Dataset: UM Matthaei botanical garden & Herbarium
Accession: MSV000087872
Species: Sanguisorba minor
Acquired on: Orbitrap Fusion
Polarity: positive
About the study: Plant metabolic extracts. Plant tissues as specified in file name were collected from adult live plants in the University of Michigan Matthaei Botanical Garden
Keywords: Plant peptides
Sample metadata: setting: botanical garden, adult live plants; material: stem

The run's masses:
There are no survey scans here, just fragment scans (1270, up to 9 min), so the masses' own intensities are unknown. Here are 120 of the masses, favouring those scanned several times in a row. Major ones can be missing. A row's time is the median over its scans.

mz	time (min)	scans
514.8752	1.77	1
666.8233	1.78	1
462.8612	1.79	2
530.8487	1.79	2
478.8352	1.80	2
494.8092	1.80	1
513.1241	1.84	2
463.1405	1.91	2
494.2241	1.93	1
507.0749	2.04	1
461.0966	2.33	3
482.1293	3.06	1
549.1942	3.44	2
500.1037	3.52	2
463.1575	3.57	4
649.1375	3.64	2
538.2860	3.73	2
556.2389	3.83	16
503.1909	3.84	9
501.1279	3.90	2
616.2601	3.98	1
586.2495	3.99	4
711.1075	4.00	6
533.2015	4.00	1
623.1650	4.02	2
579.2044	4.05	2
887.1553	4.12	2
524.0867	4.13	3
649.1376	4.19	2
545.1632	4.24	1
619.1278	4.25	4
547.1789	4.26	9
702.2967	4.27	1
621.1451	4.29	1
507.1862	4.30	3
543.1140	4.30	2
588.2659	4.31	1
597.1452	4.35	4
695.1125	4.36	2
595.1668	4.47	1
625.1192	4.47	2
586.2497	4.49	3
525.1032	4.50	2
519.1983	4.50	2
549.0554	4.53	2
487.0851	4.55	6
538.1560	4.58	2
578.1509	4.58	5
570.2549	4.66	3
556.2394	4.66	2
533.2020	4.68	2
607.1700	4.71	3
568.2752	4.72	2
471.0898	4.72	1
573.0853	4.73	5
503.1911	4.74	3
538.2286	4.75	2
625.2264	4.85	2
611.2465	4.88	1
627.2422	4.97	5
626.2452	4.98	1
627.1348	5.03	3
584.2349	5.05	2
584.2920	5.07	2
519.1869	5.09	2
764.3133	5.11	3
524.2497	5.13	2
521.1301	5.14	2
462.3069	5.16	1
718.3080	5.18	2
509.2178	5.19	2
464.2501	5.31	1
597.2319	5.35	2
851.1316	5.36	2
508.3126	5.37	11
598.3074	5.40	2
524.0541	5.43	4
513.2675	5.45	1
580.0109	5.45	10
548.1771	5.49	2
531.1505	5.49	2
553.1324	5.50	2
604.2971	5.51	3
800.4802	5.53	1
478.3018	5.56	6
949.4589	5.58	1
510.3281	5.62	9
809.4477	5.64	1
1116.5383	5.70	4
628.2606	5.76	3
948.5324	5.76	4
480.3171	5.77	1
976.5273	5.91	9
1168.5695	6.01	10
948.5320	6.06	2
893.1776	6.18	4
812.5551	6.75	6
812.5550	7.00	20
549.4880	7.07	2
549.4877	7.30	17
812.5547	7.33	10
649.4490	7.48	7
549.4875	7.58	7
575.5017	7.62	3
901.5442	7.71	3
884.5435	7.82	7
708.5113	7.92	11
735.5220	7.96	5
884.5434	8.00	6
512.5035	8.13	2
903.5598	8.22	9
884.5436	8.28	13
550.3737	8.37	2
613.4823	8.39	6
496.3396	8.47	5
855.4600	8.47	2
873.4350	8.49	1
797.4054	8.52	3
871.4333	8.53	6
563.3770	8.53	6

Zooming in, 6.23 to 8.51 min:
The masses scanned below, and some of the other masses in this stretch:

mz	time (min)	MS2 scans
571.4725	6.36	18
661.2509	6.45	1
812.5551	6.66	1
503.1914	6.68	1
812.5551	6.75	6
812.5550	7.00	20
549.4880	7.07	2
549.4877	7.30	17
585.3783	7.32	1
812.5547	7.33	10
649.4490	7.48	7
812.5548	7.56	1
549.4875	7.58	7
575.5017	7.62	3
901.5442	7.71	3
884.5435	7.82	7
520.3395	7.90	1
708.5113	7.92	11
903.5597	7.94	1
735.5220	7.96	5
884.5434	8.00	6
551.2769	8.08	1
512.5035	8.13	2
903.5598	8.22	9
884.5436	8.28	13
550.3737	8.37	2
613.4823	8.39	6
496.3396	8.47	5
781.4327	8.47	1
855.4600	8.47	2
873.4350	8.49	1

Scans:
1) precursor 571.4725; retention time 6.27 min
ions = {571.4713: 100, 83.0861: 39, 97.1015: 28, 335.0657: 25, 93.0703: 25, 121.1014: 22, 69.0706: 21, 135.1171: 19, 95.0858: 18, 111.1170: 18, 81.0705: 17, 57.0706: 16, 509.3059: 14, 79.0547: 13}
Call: Assigned ions: 135.1171 C10H15+, 121.1014 C9H13+, 97.1015 C7H13+, 93.0703 C7H9+, 83.0861 C6H11+, 69.0706 C5H9+. Ion formula probably C37H63O4+.

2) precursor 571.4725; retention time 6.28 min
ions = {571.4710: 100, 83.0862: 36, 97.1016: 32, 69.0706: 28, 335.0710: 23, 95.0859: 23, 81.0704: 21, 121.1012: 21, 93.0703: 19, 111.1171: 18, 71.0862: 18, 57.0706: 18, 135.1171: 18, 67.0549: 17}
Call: Assigned product ions: 97.1016 C7H13+, 83.0862 C6H11+, 69.0706 C5H9+. Ion formula probably C37H63O4+.

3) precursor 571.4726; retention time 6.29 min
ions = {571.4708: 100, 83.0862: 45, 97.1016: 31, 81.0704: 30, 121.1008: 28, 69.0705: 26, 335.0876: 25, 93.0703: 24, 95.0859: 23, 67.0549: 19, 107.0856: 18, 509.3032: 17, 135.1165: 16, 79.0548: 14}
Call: Ion formula probably C37H63O4+.

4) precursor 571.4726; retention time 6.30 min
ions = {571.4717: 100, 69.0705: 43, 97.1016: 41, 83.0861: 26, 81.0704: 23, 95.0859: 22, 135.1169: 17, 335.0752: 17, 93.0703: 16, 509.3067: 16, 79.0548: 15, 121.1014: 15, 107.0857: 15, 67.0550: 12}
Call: Ion formula probably C37H63O4+.

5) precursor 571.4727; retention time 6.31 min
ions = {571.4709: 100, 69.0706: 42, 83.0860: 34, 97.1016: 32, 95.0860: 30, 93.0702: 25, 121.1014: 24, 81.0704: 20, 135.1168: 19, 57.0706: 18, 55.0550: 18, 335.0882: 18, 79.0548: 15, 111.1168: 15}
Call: Assigned ions: 97.1016 C7H13+, 95.0860 C7H11+, 83.0860 C6H11+, 69.0706 C5H9+. Ion formula probably C37H63O4+.

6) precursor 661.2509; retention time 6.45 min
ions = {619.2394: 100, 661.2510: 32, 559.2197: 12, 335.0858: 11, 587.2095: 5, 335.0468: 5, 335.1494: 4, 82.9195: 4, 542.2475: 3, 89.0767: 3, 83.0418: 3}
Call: Losses from the precursor: C2H2O to 619.2394. C33H41O14+; most likely C33H40O14 as [M+H]+. No structure assigned. A better scan would help confirm this.

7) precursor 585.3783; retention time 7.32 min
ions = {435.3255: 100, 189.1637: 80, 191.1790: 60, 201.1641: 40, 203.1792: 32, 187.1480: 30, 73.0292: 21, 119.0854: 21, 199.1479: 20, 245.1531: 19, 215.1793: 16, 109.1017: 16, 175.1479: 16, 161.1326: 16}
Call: Peaks explained: 435.3255 C30H43O2+, 191.1790 C14H23+, 189.1637 C14H21+. Ion formula C35H53O7+; adduct and structure open.

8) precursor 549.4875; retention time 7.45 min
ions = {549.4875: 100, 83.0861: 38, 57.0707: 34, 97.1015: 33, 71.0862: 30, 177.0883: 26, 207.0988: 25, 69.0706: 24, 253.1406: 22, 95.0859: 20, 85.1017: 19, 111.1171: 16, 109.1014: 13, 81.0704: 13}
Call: Fragment formulas: 97.1015 C7H13+, 83.0861 C6H11+, 57.0707 C4H9+. Ion formula C35H65O4+; adduct and structure open.

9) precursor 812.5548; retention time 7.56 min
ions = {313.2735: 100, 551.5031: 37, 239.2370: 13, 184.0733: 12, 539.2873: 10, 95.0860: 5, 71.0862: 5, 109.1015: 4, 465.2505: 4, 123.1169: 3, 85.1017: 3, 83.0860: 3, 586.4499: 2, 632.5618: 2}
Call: Assigned ions: 551.5031 C35H67O4+, 539.2873 C25H47O10S+, 313.2735 C19H37O3+, 239.2370 C16H31O+, 95.0860 C7H11+, 71.0862 C5H11+. SQDG 16:0_16:0, C41H78O12S, [M+NH4]+; sulfoquinovosyldiacylglycerol by its class-specific fragments.

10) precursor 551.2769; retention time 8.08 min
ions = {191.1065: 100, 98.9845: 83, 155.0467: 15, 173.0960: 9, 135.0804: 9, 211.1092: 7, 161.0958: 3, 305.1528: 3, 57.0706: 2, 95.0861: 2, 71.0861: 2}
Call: Fragment formulas: 191.1065 C12H15O2+, 155.0467 C4H12O4P+, 98.9845 H4O4P+. C29H44O8P+; most likely C29H43O8P as [M+H]+. No structure assigned.
Structure candidates for C29H43O8P [M+H]+, most likely first: 20% CCCCOP(=O)(OCCCC)OCC(O)COc1ccc(C(C)(C)c2ccc(OCC3CO3)cc2)cc1 (in silico) | 80% other

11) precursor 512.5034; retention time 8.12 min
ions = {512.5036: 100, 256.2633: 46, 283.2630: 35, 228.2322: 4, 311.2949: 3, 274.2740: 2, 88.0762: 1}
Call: Assigned ions: 283.2630 C18H35O2+, 256.2633 C16H34NO+, 228.2322 C14H30NO+. Ion formula C32H66NO3+; adduct and structure open.

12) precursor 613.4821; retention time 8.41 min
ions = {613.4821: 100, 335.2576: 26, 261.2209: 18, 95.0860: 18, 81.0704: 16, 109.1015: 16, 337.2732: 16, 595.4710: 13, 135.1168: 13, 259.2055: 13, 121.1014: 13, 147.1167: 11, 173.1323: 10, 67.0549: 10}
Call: Assigned ions: 335.2576 C21H35O3+, 261.2209 C18H29O+, 95.0860 C7H11+. Ion formula C39H65O5+; adduct and structure open. Class: Glycerolipids.

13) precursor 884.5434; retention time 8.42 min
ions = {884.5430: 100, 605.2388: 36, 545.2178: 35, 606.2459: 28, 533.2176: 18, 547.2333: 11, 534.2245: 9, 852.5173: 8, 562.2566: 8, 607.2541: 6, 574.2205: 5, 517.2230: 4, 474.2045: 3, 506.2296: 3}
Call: Losses from the precursor: CH4O to 852.5173. Ion formula probably C43H80NO17+. What was isolated is the M+2 isotope of that ion.

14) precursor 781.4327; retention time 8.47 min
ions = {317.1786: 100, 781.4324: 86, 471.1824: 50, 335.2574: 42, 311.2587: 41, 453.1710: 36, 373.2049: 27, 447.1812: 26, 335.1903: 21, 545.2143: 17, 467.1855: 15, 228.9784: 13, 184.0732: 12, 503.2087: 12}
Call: No formula scored well. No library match.

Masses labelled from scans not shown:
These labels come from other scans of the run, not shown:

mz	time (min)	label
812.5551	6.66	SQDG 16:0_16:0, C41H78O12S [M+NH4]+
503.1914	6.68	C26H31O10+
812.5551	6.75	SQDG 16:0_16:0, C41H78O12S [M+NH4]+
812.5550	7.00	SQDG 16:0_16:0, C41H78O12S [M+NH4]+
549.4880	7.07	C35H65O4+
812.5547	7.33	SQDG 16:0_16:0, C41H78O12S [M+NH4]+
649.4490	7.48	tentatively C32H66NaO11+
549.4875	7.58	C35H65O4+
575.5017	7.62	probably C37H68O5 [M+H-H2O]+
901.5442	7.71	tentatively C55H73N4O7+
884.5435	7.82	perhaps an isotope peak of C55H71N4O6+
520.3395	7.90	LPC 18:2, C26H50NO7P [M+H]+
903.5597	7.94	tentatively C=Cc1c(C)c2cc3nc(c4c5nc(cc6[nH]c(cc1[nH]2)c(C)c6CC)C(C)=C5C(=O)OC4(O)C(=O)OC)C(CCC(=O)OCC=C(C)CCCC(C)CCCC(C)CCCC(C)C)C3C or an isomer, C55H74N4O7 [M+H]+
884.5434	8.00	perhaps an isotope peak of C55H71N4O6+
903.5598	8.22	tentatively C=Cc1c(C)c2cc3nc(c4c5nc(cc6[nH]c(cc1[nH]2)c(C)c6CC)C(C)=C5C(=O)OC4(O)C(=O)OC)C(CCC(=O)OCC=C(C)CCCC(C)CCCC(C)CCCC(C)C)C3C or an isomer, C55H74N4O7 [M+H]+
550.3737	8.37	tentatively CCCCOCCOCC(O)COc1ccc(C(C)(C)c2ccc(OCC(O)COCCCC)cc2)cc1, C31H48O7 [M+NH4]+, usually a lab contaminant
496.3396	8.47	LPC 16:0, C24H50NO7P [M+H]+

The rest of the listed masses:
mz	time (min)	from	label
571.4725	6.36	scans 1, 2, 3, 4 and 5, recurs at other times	tentatively C37H63O4+ (perhaps background, or a peak's tail)
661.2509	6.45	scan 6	probably C33H40O14 [M+H]+
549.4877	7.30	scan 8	C35H65O4+
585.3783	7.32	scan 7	C35H53O7+
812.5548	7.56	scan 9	SQDG 16:0_16:0, C41H78O12S [M+NH4]+
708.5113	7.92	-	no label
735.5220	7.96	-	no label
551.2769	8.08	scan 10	probably C29H43O8P [M+H]+
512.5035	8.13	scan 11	C32H66NO3+
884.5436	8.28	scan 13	perhaps an isotope peak of C43H80NO17+
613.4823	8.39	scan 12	C39H65O5+
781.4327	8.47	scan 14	no label
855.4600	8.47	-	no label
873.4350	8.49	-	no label